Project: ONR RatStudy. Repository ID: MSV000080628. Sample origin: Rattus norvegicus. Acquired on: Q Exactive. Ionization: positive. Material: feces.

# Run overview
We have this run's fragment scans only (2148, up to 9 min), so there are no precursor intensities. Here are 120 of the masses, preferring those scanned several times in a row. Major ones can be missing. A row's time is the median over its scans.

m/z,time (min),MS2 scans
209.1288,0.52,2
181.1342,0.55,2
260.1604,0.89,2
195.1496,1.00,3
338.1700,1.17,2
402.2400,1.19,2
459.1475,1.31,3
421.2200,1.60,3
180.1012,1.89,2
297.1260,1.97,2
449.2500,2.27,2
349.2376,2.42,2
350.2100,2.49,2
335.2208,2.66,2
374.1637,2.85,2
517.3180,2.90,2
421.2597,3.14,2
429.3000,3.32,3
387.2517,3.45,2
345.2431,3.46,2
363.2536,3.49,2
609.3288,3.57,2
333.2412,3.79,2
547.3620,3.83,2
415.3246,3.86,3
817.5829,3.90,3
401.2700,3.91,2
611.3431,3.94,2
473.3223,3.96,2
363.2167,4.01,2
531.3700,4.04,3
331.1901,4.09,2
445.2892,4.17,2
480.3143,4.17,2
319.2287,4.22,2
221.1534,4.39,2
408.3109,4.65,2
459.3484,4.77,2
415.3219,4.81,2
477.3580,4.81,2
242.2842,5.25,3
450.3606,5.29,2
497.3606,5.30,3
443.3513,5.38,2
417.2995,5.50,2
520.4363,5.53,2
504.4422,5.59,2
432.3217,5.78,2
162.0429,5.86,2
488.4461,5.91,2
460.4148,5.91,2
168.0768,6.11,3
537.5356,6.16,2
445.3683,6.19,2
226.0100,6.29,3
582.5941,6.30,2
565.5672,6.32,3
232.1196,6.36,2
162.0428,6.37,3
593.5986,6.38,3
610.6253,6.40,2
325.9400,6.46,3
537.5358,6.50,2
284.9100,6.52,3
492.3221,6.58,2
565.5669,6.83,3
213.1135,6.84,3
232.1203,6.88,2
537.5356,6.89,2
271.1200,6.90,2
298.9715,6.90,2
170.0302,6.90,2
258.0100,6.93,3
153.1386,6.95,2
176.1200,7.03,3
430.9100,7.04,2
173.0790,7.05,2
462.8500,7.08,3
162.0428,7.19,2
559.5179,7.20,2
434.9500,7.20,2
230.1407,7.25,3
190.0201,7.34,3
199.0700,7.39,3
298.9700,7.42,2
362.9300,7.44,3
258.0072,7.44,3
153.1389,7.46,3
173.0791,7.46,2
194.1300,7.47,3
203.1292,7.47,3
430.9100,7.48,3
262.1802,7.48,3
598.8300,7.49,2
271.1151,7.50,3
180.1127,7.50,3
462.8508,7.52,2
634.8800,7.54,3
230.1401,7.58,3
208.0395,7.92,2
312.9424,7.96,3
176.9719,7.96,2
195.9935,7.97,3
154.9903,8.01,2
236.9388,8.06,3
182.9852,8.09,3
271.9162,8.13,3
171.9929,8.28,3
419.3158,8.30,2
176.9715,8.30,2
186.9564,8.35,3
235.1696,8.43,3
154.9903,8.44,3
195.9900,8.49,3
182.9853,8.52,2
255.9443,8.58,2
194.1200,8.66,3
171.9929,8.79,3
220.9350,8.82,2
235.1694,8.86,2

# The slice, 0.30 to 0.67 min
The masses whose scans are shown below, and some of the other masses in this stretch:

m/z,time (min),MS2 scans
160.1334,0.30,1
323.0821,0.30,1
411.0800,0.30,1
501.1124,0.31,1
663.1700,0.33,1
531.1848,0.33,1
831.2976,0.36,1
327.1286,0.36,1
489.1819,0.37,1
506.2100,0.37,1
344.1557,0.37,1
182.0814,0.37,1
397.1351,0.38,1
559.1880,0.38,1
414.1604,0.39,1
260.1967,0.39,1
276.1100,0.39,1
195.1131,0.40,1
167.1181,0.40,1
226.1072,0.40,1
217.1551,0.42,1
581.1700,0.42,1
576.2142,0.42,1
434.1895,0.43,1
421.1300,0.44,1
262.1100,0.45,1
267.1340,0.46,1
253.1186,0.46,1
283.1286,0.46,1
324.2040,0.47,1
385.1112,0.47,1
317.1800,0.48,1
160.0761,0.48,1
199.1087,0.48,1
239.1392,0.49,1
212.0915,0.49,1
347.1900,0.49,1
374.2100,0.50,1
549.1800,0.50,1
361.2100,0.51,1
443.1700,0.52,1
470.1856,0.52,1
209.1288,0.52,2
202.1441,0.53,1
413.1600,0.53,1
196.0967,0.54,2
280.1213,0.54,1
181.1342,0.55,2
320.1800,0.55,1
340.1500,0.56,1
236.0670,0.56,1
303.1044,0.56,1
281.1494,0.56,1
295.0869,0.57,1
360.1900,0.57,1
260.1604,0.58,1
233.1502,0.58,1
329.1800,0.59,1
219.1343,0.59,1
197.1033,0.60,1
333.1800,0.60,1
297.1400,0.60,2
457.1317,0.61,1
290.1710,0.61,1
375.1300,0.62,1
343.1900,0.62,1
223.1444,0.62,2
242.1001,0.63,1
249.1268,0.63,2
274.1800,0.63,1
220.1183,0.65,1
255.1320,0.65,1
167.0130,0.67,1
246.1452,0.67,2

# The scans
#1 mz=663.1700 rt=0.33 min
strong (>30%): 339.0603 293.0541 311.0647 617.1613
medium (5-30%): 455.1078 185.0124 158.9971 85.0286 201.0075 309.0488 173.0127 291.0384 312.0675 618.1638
By mass alone: 85.0286 C4H5O2+.

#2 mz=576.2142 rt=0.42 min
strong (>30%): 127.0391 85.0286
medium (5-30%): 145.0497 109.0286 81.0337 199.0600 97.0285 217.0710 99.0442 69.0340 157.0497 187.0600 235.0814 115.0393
C21H38NO17+; most likely C21H34O17 as [M+NH4]+. No structure assigned. Confidence 0.97.
Peaks:
  69.0340 C4H5O+
  81.0337 C5H5O+
  85.0286 C4H5O2+
  97.0285 C5H5O2+
  99.0442 C5H7O2+
  109.0286 C6H5O2+
  115.0393 C5H7O3+
  127.0391 C6H7O3+
  145.0497 C6H9O4+
  157.0497 C7H9O4+
  187.0600 C8H11O5+
  199.0600 C9H11O5+
  217.0710 C9H13O6+
  235.0814 C9H15O7+

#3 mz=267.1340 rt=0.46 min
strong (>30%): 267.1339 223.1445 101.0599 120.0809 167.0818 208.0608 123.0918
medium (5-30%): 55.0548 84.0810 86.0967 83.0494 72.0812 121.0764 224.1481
Ion formula probably C13H19N2O4+. This ion alone may not settle the call. Confidence 0.82.
Peaks:
  55.0548 C4H7+
  72.0812 C4H10N+
  83.0494 C5H7O+
  84.0810 C5H10N+
  86.0967 C5H12N+
  101.0599 C5H9O2+
  120.0809 C8H10N+
  121.0764 C7H9N2+
  123.0918 C7H11N2+
  167.0818 C8H11N2O2+
  208.0608 C10H10NO4+ (loss of C3H9N)
  223.1445 C12H19N2O2+ (loss of CO2)
  267.1339 C13H19N2O4+ (precursor)

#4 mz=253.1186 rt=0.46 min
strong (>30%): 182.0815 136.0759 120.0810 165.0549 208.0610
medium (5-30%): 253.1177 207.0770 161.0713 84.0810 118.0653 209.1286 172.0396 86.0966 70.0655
C12H17N2O4+; most likely C12H16N2O4 as [M+H]+. No structure assigned. Confidence 0.89.
Peaks:
  70.0655 C4H8N+
  84.0810 C5H10N+
  86.0966 C5H12N+
  118.0653 C8H8N+
  120.0810 C8H10N+
  136.0759 C8H10NO+
  161.0713 C9H9N2O+ (loss of C3H8O3)
  165.0549 C9H9O3+ (loss of C3H8N2O)
  172.0396 C10H6NO2+
  182.0815 C9H12NO3+ (loss of C3H5NO)
  207.0770 C10H11N2O3+ (loss of C2H6O)
  208.0610 C10H10NO4+ (loss of C2H7N)
  209.1286 C11H17N2O2+ (loss of CO2)
  253.1177 C12H17N2O4+ (precursor)

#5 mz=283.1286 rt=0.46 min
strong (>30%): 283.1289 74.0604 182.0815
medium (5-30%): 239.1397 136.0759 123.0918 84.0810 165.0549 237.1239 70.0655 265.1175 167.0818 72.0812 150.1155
[M+H]+ of C13H18N2O5; probably Thr-Tyr, CC(O)C(N)C(=O)NC(Cc1ccc(O)cc1)C(=O)O or a near isomer. Confidence 0.74. Class: Carboxylic acids and derivatives.
Peaks:
  70.0655 C4H8N+
  72.0812 C4H10N+
  74.0604 C3H8NO+
  84.0810 C5H10N+
  123.0918 C7H11N2+
  136.0759 C8H10NO+
  150.1155 C9H14N2+•
  165.0549 C9H9O3+
  167.0818 C8H11N2O2+
  182.0815 C9H12NO3+
  237.1239 C12H17N2O3+ (loss of CH2O2)
  239.1397 C12H19N2O3+ (loss of CO2)
  265.1175 C13H17N2O4+ (loss of H2O)
  283.1289 C13H19N2O5+ (precursor)

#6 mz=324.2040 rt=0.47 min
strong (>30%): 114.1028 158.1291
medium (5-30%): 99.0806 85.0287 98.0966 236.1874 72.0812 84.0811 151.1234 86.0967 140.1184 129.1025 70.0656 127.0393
By mass alone: 151.1234 C9H15N2+, 98.0966 C6H12N+, 86.0967 C5H12N+, 85.0287 C4H5O2+, 84.0811 C5H10N+, 72.0812 C4H10N+, 70.0656 C4H8N+. Ranked ion formulas (unconfirmed): C15H26N5O3+, score 0.13.

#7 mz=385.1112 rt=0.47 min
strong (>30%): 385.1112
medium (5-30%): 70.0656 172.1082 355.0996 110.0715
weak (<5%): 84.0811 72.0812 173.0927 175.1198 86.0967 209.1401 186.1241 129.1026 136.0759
Mass differences fit CH2O to 355.0996. By mass alone: 129.1026 C6H13N2O+, 86.0967 C5H12N+, 84.0811 C5H10N+, 72.0812 C4H10N+, 70.0656 C4H8N+. Ranked ion formulas (unconfirmed): C11H22N4O9P+, score 0.11.

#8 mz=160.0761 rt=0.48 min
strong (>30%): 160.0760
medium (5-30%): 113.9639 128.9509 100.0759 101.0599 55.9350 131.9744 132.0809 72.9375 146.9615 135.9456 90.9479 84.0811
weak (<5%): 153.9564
Ion formula probably C10H10NO+.

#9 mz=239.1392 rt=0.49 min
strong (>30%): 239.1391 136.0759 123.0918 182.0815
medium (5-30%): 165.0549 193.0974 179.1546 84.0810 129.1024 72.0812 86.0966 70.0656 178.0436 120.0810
C12H19N2O3+; most likely C12H18N2O3 as [M+H]+. No structure assigned. Confidence 0.82.
Peaks:
  70.0656 C4H8N+
  72.0812 C4H10N+
  84.0810 C5H10N+
  86.0966 C5H12N+
  120.0810 C8H10N+
  123.0918 C7H11N2+
  129.1024 C6H13N2O+
  136.0759 C8H10NO+
  165.0549 C9H9O3+ (loss of C3H10N2)
  182.0815 C9H12NO3+ (loss of C3H7N)
  193.0974 C10H13N2O2+ (loss of C2H6O)
  239.1391 C12H19N2O3+ (precursor)
Chance of each structure for C12H18N2O3 [M+H]+:
  NCCCNC(Cc1ccc(O)cc1)C(=O)O (0.37)
  other (0.63)

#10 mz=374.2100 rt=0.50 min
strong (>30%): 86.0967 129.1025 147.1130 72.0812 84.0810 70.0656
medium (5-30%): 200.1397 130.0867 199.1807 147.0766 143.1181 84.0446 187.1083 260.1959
By mass alone: 147.1130 C6H15N2O2+, 147.0766 C5H11N2O3+, 130.0867 C6H12NO2+, 86.0967 C5H12N+, 84.0810 C5H10N+, 84.0446 C4H6NO+, 72.0812 C4H10N+, 70.0656 C4H8N+. Ranked ion formulas (unconfirmed): C17H32N3O4S+, score 0.14.

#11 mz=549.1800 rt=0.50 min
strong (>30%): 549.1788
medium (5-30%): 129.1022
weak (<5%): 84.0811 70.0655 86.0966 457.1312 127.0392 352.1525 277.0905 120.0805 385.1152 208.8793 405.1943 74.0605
By mass alone: 120.0805 C8H10N+, 86.0966 C5H12N+, 84.0811 C5H10N+, 74.0605 C3H8NO+, 70.0655 C4H8N+.

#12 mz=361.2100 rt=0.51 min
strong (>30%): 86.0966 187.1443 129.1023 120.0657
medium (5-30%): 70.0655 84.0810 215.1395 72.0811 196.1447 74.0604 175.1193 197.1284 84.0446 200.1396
[M+H]+ of C15H28N4O6; a weak lead is Leu-Gln-Thr, CC(C)CC(N)C(=O)NC(CCC(N)=O)C(=O)NC(C(=O)O)C(C)O or something close to it. Confidence 0.52.
Peaks:
  70.0655 C4H8N+
  72.0811 C4H10N+
  74.0604 C3H8NO+
  84.0446 C4H6NO+
  84.0810 C5H10N+
  86.0966 C5H12N+
  120.0657 C4H10NO3+
  129.1023 C6H13N2O+
  175.1193 C6H15N4O2+
  187.1443 C9H19N2O2+
  196.1447 C10H18N3O+
  197.1284 C10H17N2O2+
  200.1396 C9H18N3O2+
  215.1395 C10H19N2O3+
Chance of each structure for C15H28N4O6 [M+H]+:
  Leu-Gln-Thr, CC(C)CC(N)C(=O)NC(CCC(N)=O)C(=O)NC(C(=O)O)C(C)O (0.33)
  Leu-Thr-Gln, CC(C)CC(N)C(=O)NC(C(=O)NC(CCC(N)=O)C(=O)O)C(C)O (0.05)
  Ile-Gln-Thr, CCC(C)C(N)C(=O)NC(CCC(N)=O)C(=O)NC(C(=O)O)C(C)O (0.05)
  other (0.57)

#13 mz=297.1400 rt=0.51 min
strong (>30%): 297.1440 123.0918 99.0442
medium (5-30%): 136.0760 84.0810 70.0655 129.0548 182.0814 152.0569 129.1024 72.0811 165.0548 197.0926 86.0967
By mass alone: 136.0760 C8H10NO+, 123.0918 C7H11N2+, 86.0967 C5H12N+, 84.0810 C5H10N+, 72.0811 C4H10N+, 70.0655 C4H8N+.

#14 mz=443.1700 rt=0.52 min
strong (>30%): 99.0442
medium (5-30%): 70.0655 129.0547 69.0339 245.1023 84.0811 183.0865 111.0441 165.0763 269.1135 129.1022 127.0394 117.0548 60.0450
By mass alone: 127.0394 C6H7O3+, 117.0548 C5H9O3+, 84.0811 C5H10N+, 70.0655 C4H8N+, 69.0339 C4H5O+, 60.0450 C2H6NO+.

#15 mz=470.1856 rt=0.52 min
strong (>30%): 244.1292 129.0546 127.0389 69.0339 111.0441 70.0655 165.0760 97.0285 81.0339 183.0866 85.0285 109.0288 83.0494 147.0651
Ion formula probably C18H32NO13+. This ion alone may not settle the call. Confidence 0.64.
Peaks:
  69.0339 C4H5O+
  70.0655 C4H8N+
  81.0339 C5H5O+
  83.0494 C5H7O+
  85.0285 C4H5O2+
  97.0285 C5H5O2+
  109.0288 C6H5O2+
  111.0441 C6H7O2+
  127.0389 C6H7O3+
  129.0546 C6H9O3+
  147.0651 C6H11O4+
  165.0760 C6H13O5+
  183.0866 C6H15O6+

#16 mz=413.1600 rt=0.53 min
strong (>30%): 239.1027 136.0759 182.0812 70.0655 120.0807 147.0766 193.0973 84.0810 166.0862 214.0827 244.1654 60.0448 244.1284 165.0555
By mass alone: 147.0766 C5H11N2O3+, 120.0807 C8H10N+, 84.0810 C5H10N+, 70.0655 C4H8N+, 60.0448 C2H6NO+.

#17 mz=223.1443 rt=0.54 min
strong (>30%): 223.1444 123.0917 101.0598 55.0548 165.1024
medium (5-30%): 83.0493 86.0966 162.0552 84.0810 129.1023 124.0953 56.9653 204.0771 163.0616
Ion formula probably C12H19N2O2+. Confidence 0.84.
Peaks:
  55.0548 C4H7+
  83.0493 C5H7O+
  84.0810 C5H10N+
  86.0966 C5H12N+
  101.0598 C5H9O2+
  123.0917 C7H11N2+
  129.1023 C6H13N2O+ (loss of C6H6O)
  165.1024 C9H13N2O+ (loss of C3H6O)
  223.1444 C12H19N2O2+ (precursor)

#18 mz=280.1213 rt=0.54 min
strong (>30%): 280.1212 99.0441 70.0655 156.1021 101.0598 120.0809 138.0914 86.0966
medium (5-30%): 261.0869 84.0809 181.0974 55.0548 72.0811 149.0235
By mass alone: 120.0809 C8H10N+, 86.0966 C5H12N+, 84.0809 C5H10N+, 72.0811 C4H10N+, 70.0655 C4H8N+, 55.0548 C4H7+. Ranked ion formulas (unconfirmed): C11H22NO5S+, score 0.41.

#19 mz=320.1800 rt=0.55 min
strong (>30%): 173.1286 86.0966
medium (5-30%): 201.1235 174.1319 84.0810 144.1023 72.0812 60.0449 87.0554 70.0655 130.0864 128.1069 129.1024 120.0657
C13H26N3O6+; most likely C13H25N3O6 as [M+H]+. No structure assigned. Confidence 0.94.
Peaks:
  60.0449 C2H6NO+
  70.0655 C4H8N+
  72.0812 C4H10N+
  84.0810 C5H10N+
  86.0966 C5H12N+
  87.0554 C3H7N2O+
  120.0657 C4H10NO3+
  128.1069 C7H14NO+
  129.1024 C6H13N2O+
  130.0864 C6H12NO2+
  144.1023 C7H14NO2+
  173.1286 C8H17N2O2+
  201.1235 C9H17N2O3+

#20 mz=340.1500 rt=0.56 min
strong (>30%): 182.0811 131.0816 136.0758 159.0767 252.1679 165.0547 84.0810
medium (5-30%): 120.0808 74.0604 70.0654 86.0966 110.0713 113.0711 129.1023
C15H22N3O6+; most likely C15H21N3O6 as [M+H]+. No structure assigned. Confidence 0.97.
Peaks:
  70.0654 C4H8N+
  74.0604 C3H8NO+
  84.0810 C5H10N+
  86.0966 C5H12N+
  110.0713 C5H8N3+
  113.0711 C5H9N2O+
  120.0808 C8H10N+
  129.1023 C6H13N2O+
  131.0816 C5H11N2O2+
  136.0758 C8H10NO+
  159.0767 C6H11N2O3+
  165.0547 C9H9O3+
  182.0811 C9H12NO3+
Chance of each structure for C15H21N3O6 [M+H]+:
  Ser-Ala-Tyr, CC(NC(=O)C(N)CO)C(=O)NC(Cc1ccc(O)cc1)C(=O)O (0.15)
  other (0.85)

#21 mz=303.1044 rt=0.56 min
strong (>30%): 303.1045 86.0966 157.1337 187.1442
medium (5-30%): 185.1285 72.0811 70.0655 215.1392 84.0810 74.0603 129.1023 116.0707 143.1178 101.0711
By mass alone: 101.0711 C4H9N2O+, 86.0966 C5H12N+, 84.0810 C5H10N+, 74.0603 C3H8NO+, 72.0811 C4H10N+, 70.0655 C4H8N+.

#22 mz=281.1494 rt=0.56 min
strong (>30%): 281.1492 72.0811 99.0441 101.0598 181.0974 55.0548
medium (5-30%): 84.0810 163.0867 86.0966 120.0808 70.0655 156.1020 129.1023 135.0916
C14H21N2O4+; most likely C14H20N2O4 as [M+H]+. No structure assigned. Confidence 0.73.
Peaks:
  55.0548 C4H7+
  70.0655 C4H8N+
  72.0811 C4H10N+
  84.0810 C5H10N+
  86.0966 C5H12N+
  99.0441 C5H7O2+
  101.0598 C5H9O2+
  120.0808 C8H10N+
  129.1023 C6H13N2O+
  135.0916 C8H11N2+
  156.1020 C8H14NO2+
  163.0867 C9H11N2O+
  181.0974 C9H13N2O2+
  281.1492 C14H21N2O4+ (precursor)

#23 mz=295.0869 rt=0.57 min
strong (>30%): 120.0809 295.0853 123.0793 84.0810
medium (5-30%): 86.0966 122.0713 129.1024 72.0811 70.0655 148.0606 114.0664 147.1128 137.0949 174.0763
Ion formula probably C12H15N4O3S+. Confidence 0.72.
Peaks:
  70.0655 C4H8N+
  72.0811 C4H10N+
  84.0810 C5H10N+
  114.0664 C4H8N3O+
  120.0809 C8H10N+
  122.0713 C6H8N3+
  123.0793 C6H9N3+•
  295.0853 C12H15N4O3S+ (precursor)
Chance of each structure for C12H14N4O3S [M+H]+:
  Cc1ncc(Cn2c(C)c(CC(=O)O)sc2=O)c(N)n1 (in silico) (0.13)
  other (0.87)

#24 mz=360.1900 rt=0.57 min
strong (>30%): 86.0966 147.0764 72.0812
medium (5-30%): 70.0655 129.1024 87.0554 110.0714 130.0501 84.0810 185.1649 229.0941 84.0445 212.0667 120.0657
C14H26N5O6+; most likely C14H25N5O6 as [M+H]+. No structure assigned. Confidence 0.90. Class: Polypeptides.
Peaks:
  70.0655 C4H8N+
  72.0812 C4H10N+
  84.0445 C4H6NO+
  84.0810 C5H10N+
  86.0966 C5H12N+
  87.0554 C3H7N2O+
  110.0714 C5H8N3+
  120.0657 C4H10NO3+
  129.1024 C6H13N2O+
  130.0501 C5H8NO3+
  147.0764 C5H11N2O3+
  185.1649 C10H21N2O+
  212.0667 C8H10N3O4+
  229.0941 C8H13N4O4+
Chance of each structure for C14H25N5O6 [M+H]+:
  Asn-Asn-Ile, CCC(C)C(NC(=O)C(CC(N)=O)NC(=O)C(N)CC(N)=O)C(=O)O (0.23)
  Asn-Asn-Leu, CC(C)CC(NC(=O)C(CC(N)=O)NC(=O)C(N)CC(N)=O)C(=O)O (0.08)
  other (0.69)

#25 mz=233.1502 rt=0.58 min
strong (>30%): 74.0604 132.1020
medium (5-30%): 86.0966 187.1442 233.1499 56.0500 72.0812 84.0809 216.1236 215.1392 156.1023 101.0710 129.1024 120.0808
C10H21N2O4+; most likely C10H20N2O4 as [M+H]+. No structure assigned. Confidence 0.95. Class: Carboxylic acids and derivatives.
Peaks:
  56.0500 C3H6N+
  72.0812 C4H10N+
  74.0604 C3H8NO+
  84.0809 C5H10N+
  86.0966 C5H12N+
  101.0710 C4H9N2O+
  120.0808 C8H10N+
  129.1024 C6H13N2O+
  132.1020 C6H14NO2+
  156.1023 C8H14NO2+ (loss of C2H7NO2)
  187.1442 C9H19N2O2+ (loss of CH2O2)
  215.1392 C10H19N2O3+ (loss of H2O)
  216.1236 C10H18NO4+ (loss of NH3)
  233.1499 C10H21N2O4+ (precursor)

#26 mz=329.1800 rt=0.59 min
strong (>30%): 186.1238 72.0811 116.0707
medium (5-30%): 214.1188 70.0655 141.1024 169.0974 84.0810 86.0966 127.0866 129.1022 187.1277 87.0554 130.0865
[M+H]+ of C14H24N4O5; a weak lead is Asn-Val-Pro, CC(C)C(NC(=O)C(N)CC(N)=O)C(=O)N1CCCC1C(=O)O or something close to it. Confidence 0.60. Class: Carboxylic acids and derivatives.
Peaks:
  70.0655 C4H8N+
  72.0811 C4H10N+
  84.0810 C5H10N+
  86.0966 C5H12N+
  87.0554 C3H7N2O+
  116.0707 C5H10NO2+
  127.0866 C6H11N2O+
  129.1022 C6H13N2O+
  130.0865 C6H12NO2+
  141.1024 C7H13N2O+
  169.0974 C8H13N2O2+
  186.1238 C8H16N3O2+
  214.1188 C9H16N3O3+

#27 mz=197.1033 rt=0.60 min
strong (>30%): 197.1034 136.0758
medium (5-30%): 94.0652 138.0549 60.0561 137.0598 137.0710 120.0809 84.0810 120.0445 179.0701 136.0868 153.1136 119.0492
C8H13N4O2+; most likely C8H12N4O2 as [M+H]+. No structure assigned. Confidence 0.90.
Peaks:
  84.0810 C5H10N+
  94.0652 C6H8N+
  120.0445 C7H6NO+ (loss of CH7N3O)
  136.0868 C7H10N3+ (loss of CH3NO2)
  137.0710 C7H9N2O+ (loss of CH4N2O)
  138.0549 C7H8NO2+ (loss of CH5N3)
  153.1136 C7H13N4+ (loss of CO2)
  179.0701 C8H9N3O2+•
  197.1034 C8H13N4O2+ (precursor)

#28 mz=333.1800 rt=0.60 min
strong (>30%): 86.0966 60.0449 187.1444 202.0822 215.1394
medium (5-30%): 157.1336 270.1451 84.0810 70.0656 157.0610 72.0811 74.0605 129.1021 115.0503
By mass alone: 157.0610 C6H9N2O3+, 115.0503 C4H7N2O2+, 86.0966 C5H12N+, 84.0810 C5H10N+, 74.0605 C3H8NO+, 72.0811 C4H10N+, 70.0656 C4H8N+, 60.0449 C2H6NO+. Ranked ion formulas (unconfirmed): C18H25N2O4+, score 0.18.

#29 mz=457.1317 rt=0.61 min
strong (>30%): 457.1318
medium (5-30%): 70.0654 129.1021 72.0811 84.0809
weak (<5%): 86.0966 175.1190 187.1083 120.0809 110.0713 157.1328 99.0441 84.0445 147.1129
By mass alone: 147.1129 C6H15N2O2+, 120.0809 C8H10N+, 86.0966 C5H12N+, 84.0809 C5H10N+, 84.0445 C4H6NO+, 72.0811 C4H10N+, 70.0654 C4H8N+. Ranked ion formulas (unconfirmed): C16H21N6O10+, score 0.27.

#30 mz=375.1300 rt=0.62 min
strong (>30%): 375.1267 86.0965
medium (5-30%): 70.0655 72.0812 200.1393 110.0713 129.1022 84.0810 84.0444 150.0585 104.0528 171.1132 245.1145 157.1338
Ranked ion formulas (unconfirmed): C17H19N4O6+, score 0.52. The first would be C17H18N4O6 as [M+H]+. Under C17H19N4O6+: assigned product ions: 129.1022 C6H13N2O+, 110.0713 C5H8N3+, 86.0965 C5H12N+, 84.0810 C5H10N+, 84.0444 C4H6NO+, 72.0812 C4H10N+, 70.0655 C4H8N+.

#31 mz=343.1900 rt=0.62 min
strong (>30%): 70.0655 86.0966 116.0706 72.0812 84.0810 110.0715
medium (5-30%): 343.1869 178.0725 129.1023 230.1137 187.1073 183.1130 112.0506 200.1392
By mass alone: 116.0706 C5H10NO2+, 86.0966 C5H12N+, 84.0810 C5H10N+, 72.0812 C4H10N+, 70.0655 C4H8N+.

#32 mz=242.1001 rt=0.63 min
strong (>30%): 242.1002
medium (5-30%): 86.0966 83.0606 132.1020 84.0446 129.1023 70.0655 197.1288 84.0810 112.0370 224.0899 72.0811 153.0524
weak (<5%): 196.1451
[M+Na]+ of C9H17NO5, probably pantothenic acid, CC(C)(CO)C(O)C(=O)NCCC(=O)O. Confidence 0.73.
Peaks:
  70.0655 C4H8N+
  72.0811 C4H10N+
  84.0446 C4H6NO+
  84.0810 C5H10N+
  86.0966 C5H12N+
  112.0370 C3H7NNaO2+
  132.1020 C6H14NO2+
  153.0524 C6H10NaO3+ (loss of C3H7NO2)
  224.0899 C9H15NNaO4+ (loss of H2O)
  242.1002 C9H17NNaO5+ (precursor)
Chance of each structure for C9H17NO5 [M+Na]+:
  pantothenic acid, CC(C)(CO)C(O)C(=O)NCCC(=O)O (0.73)
  other (0.27)

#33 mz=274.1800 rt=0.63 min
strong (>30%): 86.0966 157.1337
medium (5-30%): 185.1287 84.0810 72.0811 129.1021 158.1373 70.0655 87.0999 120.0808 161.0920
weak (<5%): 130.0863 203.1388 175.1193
By mass alone: 120.0808 C8H10N+, 86.0966 C5H12N+, 84.0810 C5H10N+, 72.0811 C4H10N+, 70.0655 C4H8N+.

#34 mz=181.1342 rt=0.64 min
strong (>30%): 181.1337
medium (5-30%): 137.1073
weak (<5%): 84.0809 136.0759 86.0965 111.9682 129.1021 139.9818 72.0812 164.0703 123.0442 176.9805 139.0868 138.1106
Ion formula probably C10H17N2O+. This scan alone may not settle the call. Confidence 0.67.
Peaks:
  72.0812 C4H10N+
  84.0809 C5H10N+ (loss of C5H7NO)
  86.0965 C5H12N+ (loss of C5H5NO)
  129.1021 C6H13N2O+ (loss of C4H4)
  136.0759 C8H10NO+ (loss of C2H7N)
  137.1073 C8H13N2+ (loss of C2H4O)
  139.0868 C7H11N2O+ (loss of C3H6)
  181.1337 C10H17N2O+ (precursor)

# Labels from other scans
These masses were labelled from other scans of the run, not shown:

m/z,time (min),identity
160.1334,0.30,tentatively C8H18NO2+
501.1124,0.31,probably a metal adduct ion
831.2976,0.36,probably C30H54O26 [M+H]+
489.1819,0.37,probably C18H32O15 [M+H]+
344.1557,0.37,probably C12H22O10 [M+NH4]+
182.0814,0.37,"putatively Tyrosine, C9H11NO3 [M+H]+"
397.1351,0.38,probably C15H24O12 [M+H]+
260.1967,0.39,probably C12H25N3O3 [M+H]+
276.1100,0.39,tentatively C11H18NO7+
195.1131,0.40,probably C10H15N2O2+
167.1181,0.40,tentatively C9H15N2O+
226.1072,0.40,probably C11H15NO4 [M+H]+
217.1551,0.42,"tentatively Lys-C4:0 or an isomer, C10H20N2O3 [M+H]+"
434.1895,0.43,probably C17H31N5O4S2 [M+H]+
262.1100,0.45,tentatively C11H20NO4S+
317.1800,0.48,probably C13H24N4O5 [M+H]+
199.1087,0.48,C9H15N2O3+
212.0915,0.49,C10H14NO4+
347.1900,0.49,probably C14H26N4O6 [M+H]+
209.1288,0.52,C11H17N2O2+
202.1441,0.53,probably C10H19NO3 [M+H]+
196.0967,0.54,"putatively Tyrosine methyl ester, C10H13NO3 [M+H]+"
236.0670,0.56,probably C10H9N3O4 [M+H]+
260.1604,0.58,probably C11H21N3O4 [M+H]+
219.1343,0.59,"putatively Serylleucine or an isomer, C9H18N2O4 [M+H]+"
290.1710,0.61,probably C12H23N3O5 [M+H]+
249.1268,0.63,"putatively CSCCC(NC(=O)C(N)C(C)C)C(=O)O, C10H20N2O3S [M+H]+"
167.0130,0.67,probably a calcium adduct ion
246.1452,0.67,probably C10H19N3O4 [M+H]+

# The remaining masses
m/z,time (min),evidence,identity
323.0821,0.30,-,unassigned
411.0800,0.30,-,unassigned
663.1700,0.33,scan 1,unassigned
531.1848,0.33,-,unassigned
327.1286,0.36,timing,probably [M+H]+ of the molecule that gives 344.1557 (C12H22O10)
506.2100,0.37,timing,probably [M+NH4]+ of the molecule that gives 489.1819 (C18H32O15)
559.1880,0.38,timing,probably [M+H]+ of the molecule that gives 576.2142 (C21H34O17)
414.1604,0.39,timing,probably [M+NH4]+ of the molecule that gives 397.1351 (C15H24O12)
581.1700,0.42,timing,probably [M+Na]+ of the molecule that gives 576.2142 (C21H34O17)
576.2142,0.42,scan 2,probably C21H34O17 [M+NH4]+
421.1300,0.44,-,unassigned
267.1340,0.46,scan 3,tentatively C13H19N2O4+
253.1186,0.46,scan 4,probably C12H16N2O4 [M+H]+
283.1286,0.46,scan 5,"likely Thr-Tyr or an isomer, C13H18N2O5 [M+H]+"
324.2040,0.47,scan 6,unassigned
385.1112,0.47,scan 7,unassigned
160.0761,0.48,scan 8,tentatively C10H10NO+
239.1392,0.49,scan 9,probably C12H18N2O3 [M+H]+
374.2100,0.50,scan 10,unassigned
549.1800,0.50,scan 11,unassigned
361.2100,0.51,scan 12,"tentatively Leu-Gln-Thr or an isomer, C15H28N4O6 [M+H]+"
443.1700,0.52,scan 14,unassigned
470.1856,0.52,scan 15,tentatively C18H32NO13+
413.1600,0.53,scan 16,unassigned
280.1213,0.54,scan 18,unassigned
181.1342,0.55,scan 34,tentatively C10H17N2O+
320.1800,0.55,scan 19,probably C13H25N3O6 [M+H]+
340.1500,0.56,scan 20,probably C15H21N3O6 [M+H]+
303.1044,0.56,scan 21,unassigned
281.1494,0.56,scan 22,probably C14H20N2O4 [M+H]+
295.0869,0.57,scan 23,tentatively C12H15N4O3S+
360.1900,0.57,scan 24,probably C14H25N5O6 [M+H]+
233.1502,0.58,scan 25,probably C10H20N2O4 [M+H]+
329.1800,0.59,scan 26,"tentatively Asn-Val-Pro or an isomer, C14H24N4O5 [M+H]+"
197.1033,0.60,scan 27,probably C8H12N4O2 [M+H]+
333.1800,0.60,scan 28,unassigned
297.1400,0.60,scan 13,unassigned
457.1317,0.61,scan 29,unassigned
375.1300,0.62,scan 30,unassigned
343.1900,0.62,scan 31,unassigned
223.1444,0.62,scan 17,tentatively C12H19N2O2+
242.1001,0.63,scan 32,"likely pantothenic acid, C9H17NO5 [M+Na]+"
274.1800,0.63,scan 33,unassigned
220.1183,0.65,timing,probably [M+H]+ of the molecule that gives 242.1001 (likely pantothenic acid)
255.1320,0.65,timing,probably [M+Na]+ of the molecule that gives 233.1502 (C10H20N2O4)

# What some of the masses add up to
- At 0.37 min, 2 masses probably come from one molecule, C18H32O15: 489.1819 [M+H]+ and 506.2100 [M+NH4]+.
- At 0.37 min, 2 masses probably come from one molecule, C12H22O10: 344.1557 [M+NH4]+ and 327.1286 [M+H]+.
- At 0.38 min, 2 masses probably come from one molecule, C15H24O12: 397.1351 [M+H]+ and 414.1604 [M+NH4]+.
- At 0.42 min, 3 masses probably come from one molecule, C21H34O17: 576.2142 [M+NH4]+, 559.1880 [M+H]+ and 581.1700 [M+Na]+.
- At 0.58 min, 2 masses probably come from one molecule, C10H20N2O4: 233.1502 [M+H]+ and 255.1320 [M+Na]+.
- At 0.63 min, 2 masses probably come from one molecule, likely pantothenic acid (C9H17NO5): 242.1001 [M+Na]+ and 220.1183 [M+H]+.